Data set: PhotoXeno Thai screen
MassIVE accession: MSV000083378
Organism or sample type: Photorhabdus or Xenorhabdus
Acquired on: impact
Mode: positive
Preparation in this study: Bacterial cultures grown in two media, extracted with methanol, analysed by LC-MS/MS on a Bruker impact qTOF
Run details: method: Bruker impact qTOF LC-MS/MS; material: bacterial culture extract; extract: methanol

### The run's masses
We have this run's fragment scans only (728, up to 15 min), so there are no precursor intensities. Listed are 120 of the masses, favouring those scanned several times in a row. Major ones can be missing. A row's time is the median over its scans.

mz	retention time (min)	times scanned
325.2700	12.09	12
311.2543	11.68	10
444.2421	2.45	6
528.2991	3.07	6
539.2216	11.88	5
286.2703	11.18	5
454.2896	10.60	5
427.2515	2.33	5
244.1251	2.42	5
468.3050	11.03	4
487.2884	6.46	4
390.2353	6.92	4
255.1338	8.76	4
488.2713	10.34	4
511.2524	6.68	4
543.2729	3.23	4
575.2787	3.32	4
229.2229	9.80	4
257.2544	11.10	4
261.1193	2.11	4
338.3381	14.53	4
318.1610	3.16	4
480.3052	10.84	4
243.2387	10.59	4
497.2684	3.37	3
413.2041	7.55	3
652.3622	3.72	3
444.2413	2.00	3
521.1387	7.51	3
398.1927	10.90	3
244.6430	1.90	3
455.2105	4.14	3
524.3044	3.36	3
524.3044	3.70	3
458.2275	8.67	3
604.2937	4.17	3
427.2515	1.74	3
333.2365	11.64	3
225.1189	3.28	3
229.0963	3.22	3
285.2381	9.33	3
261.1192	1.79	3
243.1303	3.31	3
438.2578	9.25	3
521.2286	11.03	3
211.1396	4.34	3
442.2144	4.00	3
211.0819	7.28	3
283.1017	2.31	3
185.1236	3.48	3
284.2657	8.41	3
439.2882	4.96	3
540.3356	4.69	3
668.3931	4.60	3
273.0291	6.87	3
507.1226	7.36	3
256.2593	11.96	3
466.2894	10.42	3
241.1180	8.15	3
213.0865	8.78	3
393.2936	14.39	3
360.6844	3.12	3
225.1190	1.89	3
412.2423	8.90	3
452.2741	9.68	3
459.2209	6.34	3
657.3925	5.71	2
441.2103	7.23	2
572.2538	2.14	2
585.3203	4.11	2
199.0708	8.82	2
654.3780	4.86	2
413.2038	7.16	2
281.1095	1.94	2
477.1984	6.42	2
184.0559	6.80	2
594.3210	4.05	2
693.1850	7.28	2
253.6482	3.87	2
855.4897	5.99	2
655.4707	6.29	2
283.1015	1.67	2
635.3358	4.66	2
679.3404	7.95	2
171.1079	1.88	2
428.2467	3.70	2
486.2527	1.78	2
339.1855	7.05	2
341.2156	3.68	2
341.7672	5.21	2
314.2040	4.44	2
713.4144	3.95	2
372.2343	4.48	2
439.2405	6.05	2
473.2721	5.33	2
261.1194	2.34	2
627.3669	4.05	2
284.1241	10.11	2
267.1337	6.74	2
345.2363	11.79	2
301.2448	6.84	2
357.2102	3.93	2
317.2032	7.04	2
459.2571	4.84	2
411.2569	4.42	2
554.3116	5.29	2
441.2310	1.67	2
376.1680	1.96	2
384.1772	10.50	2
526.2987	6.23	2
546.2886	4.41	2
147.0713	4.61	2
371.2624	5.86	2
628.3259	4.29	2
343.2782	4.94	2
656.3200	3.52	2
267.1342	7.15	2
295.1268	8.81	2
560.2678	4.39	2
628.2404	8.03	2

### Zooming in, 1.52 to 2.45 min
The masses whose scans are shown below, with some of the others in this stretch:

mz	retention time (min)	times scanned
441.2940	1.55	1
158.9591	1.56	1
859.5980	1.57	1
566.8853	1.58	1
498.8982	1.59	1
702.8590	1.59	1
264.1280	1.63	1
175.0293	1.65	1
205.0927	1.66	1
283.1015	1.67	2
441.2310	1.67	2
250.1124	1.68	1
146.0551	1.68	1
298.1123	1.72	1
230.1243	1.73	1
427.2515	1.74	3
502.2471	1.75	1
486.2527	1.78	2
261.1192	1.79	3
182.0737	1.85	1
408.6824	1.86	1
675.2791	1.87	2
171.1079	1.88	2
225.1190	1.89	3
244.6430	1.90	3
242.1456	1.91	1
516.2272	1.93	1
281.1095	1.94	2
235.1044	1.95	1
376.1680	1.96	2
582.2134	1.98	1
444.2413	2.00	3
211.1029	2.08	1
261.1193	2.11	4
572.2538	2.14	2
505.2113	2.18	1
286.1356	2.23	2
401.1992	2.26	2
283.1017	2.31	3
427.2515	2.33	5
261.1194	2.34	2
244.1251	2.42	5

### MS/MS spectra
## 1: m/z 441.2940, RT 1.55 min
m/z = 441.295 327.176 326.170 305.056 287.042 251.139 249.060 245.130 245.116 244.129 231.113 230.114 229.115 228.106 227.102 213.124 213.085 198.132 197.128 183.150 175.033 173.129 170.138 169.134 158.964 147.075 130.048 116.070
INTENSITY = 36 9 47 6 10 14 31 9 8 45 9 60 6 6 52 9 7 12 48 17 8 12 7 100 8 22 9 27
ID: Low-mass fragments fit 116.070 C5H10NO2+. Formula candidates: C23H41N2O6+, score 0.21.

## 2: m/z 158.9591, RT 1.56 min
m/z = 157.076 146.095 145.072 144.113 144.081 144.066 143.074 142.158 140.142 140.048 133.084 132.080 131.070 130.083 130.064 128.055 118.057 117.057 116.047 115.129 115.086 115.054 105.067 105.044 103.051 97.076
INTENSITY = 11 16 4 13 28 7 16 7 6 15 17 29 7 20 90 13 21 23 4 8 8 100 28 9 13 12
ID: Unassigned.

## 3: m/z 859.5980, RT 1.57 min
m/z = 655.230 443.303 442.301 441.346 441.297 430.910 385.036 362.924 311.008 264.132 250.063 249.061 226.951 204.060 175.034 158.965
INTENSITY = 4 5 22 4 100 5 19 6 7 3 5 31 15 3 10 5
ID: Composition C52H84NaO8+; not identified further. This scan alone may not settle the call.
Peak assignments: 175.034: C8H8NaO3+ | 249.061: C9H13O8+

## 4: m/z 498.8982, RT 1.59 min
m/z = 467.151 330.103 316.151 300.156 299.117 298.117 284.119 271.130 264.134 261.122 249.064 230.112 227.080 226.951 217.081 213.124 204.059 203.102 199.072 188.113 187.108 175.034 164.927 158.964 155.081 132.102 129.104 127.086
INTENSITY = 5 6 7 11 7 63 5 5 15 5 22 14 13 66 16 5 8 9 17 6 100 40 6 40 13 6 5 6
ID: Reads as salt cluster ion. This scan alone may not settle the call.

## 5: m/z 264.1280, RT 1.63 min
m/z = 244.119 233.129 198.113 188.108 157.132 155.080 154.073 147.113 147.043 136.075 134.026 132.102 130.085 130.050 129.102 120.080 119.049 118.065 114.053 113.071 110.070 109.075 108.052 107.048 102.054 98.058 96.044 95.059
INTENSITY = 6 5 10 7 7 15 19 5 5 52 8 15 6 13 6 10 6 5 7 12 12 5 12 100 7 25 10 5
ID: Low-mass fragments fit 102.054 C4H8NO2+.

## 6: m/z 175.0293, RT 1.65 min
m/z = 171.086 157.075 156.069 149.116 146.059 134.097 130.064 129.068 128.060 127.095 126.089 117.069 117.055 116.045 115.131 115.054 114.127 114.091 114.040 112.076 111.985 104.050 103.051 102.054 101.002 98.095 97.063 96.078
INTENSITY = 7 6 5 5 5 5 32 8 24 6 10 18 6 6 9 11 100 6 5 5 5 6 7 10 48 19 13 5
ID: Low-mass fragments fit 102.054 C4H8NO2+.

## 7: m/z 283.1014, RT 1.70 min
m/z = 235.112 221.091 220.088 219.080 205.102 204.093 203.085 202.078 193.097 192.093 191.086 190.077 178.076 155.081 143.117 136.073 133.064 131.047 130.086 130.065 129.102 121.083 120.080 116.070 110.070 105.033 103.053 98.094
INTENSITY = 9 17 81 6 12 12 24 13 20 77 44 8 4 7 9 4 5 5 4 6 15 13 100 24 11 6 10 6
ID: Composition C14H16N2NaO3+; not identified further. Another ion of the same compound would help confirm this. Much of the strong signal is not assigned to this ion.

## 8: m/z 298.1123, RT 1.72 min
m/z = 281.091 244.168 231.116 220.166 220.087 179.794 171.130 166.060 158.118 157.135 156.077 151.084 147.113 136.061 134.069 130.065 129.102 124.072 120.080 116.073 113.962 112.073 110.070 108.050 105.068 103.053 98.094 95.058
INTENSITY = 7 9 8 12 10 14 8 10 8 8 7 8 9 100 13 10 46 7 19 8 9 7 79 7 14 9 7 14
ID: Composition C11H16N5O5+; not identified further. Likely class: Purine nucleosides. This scan alone may not settle the call.
Peak assignments: 95.058: C5H7N2+ | 98.094: C6H12N+ | 103.053: C8H7+ | 105.068: C8H9+ | 110.070: C5H8N3+ | 129.102: C6H13N2O+ | 130.065: C9H8N+ | 136.061: C5H6N5+ | 156.077: C6H10N3O2+ | 158.118: C8H16NO2+ | 166.060: C7H8N3O2+

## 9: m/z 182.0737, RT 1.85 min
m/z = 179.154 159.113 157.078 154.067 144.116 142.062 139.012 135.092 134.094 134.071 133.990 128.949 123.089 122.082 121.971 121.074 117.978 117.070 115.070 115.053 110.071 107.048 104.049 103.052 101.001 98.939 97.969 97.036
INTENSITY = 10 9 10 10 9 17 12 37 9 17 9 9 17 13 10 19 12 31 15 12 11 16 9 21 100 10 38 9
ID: Neutral losses: CH4S to 134.071.

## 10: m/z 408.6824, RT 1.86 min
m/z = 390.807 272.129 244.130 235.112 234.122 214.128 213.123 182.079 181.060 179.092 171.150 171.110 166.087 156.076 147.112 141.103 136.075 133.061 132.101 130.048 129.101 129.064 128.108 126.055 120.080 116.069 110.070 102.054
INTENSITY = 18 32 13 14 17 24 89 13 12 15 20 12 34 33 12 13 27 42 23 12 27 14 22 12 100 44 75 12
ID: Low-mass fragments fit 171.150 C9H19N2O+, 128.108 C7H14NO+, 116.069 C5H10NO2+, 102.054 C4H8NO2+.

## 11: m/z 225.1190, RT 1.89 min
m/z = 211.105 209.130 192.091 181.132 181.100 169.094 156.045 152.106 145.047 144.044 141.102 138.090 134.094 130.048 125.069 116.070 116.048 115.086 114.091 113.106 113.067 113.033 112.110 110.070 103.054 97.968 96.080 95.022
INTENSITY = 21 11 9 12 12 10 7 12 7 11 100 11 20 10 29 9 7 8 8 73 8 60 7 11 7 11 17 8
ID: Ion formula probably C11H17N2O3+. This scan alone may not settle the call.
Peak assignments: 95.022: C4H3N2O+ | 96.080: C6H10N+ | 103.054: C8H7+ | 112.110: C7H14N+ | 113.033: C4H5N2O2+ | 113.106: C6H13N2+ | 114.091: C6H12NO+ | 115.086: C5H11N2O+ | 116.048: C8H6N+ | 116.070: C5H10NO2+ | 125.069: C6H9N2O+ | 130.048: C5H8NO3+ | 138.090: C8H12NO+ | 141.102: C7H13N2O+ | 144.044: C9H6NO+ | 152.106: C9H14NO+ | 169.094: C8H13N2O2+ | 181.132: C10H17N2O+ | 211.105: C10H15N2O3+

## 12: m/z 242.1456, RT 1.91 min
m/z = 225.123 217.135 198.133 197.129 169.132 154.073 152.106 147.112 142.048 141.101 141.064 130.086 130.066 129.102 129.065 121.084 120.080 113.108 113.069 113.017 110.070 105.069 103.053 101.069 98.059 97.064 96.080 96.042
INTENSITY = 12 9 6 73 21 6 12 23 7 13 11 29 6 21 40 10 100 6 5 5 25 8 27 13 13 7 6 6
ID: Formula candidates: C11H20N3O3+, score 0.61. Top candidate: [M+H]+ of C11H19N3O3. Assuming C11H20N3O3+: fragment formulas: 225.123 C11H17N2O3+, 197.129 C10H17N2O2+, 169.132 C9H17N2O+, 152.106 C9H14NO+, 147.112 C6H15N2O2+, 142.048 C6H8NO3+, 141.101 C7H13N2O+, 141.064 C6H9N2O2+, 130.086 C6H12NO2+, 129.102 C6H13N2O+, 129.065 C5H9N2O2+, 113.108 C6H13N2+, 113.069 C5H9N2O+, 110.070 C5H8N3+, 105.069 C8H9+, 103.053 C8H7+, 101.069 C4H9N2O+, 98.059 C5H8NO+, 97.064 C6H9O+, 96.080 C6H10N+, 96.042 C5H6NO+.

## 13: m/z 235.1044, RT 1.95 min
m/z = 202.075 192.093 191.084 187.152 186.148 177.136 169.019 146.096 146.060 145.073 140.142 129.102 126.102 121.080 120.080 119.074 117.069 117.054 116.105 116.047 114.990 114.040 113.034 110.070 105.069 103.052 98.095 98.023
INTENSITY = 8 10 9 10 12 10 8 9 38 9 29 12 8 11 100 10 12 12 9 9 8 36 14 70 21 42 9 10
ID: Low-mass fragments fit 98.095 C6H12N+. Formula candidates: C12H15N2O3+, score 0.22.

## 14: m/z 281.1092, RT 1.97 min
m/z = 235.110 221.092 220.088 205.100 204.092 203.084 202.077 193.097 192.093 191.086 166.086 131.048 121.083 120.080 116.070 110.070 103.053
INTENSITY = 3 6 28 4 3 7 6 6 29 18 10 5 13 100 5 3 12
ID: C13H17N2O5+; most likely C13H16N2O5 as [M+H]+. No structure assigned. This scan alone may not settle the call.
Peak assignments: 103.053: C8H7+ | 116.070: C5H10NO2+ | 131.048: C9H7O+ | 166.086: C9H12NO2+

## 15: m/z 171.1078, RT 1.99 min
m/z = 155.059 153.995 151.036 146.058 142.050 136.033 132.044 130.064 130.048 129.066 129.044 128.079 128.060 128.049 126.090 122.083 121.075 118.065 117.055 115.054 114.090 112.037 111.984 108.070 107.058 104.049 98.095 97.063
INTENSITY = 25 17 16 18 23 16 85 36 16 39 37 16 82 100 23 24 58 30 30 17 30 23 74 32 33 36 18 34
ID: Low-mass fragments fit 98.095 C6H12N+.

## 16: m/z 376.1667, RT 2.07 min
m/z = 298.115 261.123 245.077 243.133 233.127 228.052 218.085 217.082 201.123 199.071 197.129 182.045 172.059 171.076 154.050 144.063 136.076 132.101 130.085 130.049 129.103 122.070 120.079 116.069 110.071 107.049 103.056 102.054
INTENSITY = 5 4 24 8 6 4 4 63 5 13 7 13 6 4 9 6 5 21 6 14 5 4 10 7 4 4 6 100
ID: C15H26N3O8+; most likely C15H25N3O8 as [M+H]+. No structure assigned. Likely class: Polypeptides.
Peak assignments: 102.054: C4H8NO2+ | 107.049: C7H7O+ | 110.071: C5H8N3+ | 116.069: C5H10NO2+ | 122.070: C6H8N3+ | 129.103: C6H13N2O+ | 130.049: C5H8NO3+ | 130.085: C6H12NO2+ | 132.101: C6H14NO2+ | 136.076: C8H10NO+ | 144.063: C6H10NO3+ | 154.050: C7H8NO3+ | 171.076: C7H11N2O3+ | 172.059: C7H10NO4+ | 182.045: C8H8NO4+ | 197.129: C10H17N2O2+ | 199.071: C8H11N2O4+ | 201.123: C9H17N2O3+ | 233.127: C13H17N2O2+ | 243.133: C11H19N2O4+ | 261.123: C14H17N2O3+
Possible structures for C15H25N3O8 [M+H]+ (probability): Asp-Glu-Ile, CCC(C)C(NC(=O)C(CCC(=O)O)NC(=O)C(N)CC(=O)O)C(=O)O 7% | Asp-Glu-Leu, CC(C)CC(NC(=O)C(CCC(=O)O)NC(=O)C(N)CC(=O)O)C(=O)O 6% | something else 87%

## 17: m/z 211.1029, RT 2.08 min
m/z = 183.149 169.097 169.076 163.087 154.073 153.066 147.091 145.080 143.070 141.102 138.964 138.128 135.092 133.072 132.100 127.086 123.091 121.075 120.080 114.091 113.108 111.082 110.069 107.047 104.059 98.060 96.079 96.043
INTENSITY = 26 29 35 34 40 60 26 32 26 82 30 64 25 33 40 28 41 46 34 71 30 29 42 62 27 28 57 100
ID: Low-mass fragments fit 138.128 C9H16N+.

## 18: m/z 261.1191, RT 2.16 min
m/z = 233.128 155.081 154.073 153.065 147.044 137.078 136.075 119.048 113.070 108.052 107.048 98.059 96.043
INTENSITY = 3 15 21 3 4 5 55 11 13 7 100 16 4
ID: [M+H]+ of C14H16N2O3; probably cyclo(tyrosyl-prolyl), O=C1NC(Cc2ccc(O)cc2)C(=O)N2CCCC12 or a near isomer. Likely class: Carboxylic acids and derivatives.
Peak assignments: 98.059: C5H8NO+ | 107.048: C7H7O+ | 113.070: C5H9N2O+ | 119.048: C8H7O+ | 136.075: C8H10NO+ | 155.081: C7H11N2O2+

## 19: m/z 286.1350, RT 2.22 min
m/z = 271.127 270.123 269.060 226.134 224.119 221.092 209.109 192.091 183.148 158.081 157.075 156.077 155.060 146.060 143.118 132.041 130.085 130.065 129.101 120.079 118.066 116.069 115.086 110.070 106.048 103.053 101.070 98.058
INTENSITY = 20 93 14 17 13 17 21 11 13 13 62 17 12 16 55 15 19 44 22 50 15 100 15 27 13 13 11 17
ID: Low-mass fragments fit 116.069 C5H10NO2+, 115.086 C5H11N2O+, 106.048 C3H8NO3+, 101.070 C4H9N2O+.

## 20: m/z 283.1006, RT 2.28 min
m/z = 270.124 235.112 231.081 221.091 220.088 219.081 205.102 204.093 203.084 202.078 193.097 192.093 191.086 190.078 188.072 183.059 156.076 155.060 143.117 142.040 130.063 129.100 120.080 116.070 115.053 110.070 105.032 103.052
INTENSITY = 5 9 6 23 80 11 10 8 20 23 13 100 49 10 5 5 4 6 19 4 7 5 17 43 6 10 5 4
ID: Composition C14H16N2NaO3+; not identified further. Another ion of the same compound would help confirm this. Much of the strong signal is not assigned to this ion.

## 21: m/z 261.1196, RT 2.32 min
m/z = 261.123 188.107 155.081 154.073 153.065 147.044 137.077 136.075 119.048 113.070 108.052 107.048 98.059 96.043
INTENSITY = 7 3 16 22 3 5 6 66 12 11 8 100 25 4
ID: [M+H]+ of C14H16N2O3; probably cyclo(tyrosyl-prolyl), O=C1NC(Cc2ccc(O)cc2)C(=O)N2CCCC12 or a near isomer. Likely class: Carboxylic acids and derivatives.
Peak assignments: 98.059: C5H8NO+ | 107.048: C7H7O+ | 113.070: C5H9N2O+ | 119.048: C8H7O+ | 136.075: C8H10NO+ | 147.044: C9H7O2+ | 155.081: C7H11N2O2+ | 261.123: precursor

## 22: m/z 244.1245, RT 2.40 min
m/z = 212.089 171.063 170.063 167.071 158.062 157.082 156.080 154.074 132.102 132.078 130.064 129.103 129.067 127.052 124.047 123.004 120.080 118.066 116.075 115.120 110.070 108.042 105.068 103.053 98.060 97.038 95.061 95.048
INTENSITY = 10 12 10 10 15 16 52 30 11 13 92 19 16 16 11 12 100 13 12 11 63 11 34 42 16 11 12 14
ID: Low-mass fragments fit 115.120 C6H15N2+, 95.061 C5H7N2+.

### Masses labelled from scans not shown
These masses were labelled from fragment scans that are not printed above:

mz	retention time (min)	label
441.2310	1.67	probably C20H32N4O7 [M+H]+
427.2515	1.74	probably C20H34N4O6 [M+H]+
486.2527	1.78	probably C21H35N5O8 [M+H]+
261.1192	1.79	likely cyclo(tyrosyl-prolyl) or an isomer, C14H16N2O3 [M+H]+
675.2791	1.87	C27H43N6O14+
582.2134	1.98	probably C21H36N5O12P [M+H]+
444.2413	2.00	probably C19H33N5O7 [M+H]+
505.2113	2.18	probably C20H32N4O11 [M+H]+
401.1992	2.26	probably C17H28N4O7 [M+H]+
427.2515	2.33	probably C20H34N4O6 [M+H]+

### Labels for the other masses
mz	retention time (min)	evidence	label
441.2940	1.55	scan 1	unknown
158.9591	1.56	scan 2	unknown
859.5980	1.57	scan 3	probably C52H84NaO8+
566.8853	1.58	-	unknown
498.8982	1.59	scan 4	probably a salt cluster ion
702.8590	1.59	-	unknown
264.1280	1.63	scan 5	unknown
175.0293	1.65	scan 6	unknown
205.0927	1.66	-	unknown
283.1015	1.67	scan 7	probably C14H16N2NaO3+ (the spectrum may be mixed)
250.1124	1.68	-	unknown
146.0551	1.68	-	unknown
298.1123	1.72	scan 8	probably C11H16N5O5+
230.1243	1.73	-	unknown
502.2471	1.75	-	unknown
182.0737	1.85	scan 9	unknown
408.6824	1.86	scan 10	unknown
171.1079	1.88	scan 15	unknown
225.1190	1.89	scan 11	tentatively C11H17N2O3+
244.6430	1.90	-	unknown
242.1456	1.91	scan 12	unknown
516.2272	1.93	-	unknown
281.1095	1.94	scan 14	probably C13H16N2O5 [M+H]+
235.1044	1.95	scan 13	unknown
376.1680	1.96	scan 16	probably C15H25N3O8 [M+H]+
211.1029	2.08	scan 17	unknown
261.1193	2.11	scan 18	likely cyclo(tyrosyl-prolyl) or an isomer, C14H16N2O3 [M+H]+
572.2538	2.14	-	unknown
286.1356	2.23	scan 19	unknown
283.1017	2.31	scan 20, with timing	probably [M+Na]+ of the molecule that gives 261.1194 (likely cyclo(tyrosyl-prolyl) or an isomer)
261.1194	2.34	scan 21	likely cyclo(tyrosyl-prolyl) or an isomer, C14H16N2O3 [M+H]+
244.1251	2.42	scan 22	unknown

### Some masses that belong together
- At 2.34 min, 2 masses probably come from one molecule, likely cyclo(tyrosyl-prolyl) or an isomer (C14H16N2O3): 261.1194 [M+H]+ and 283.1017 [M+Na]+.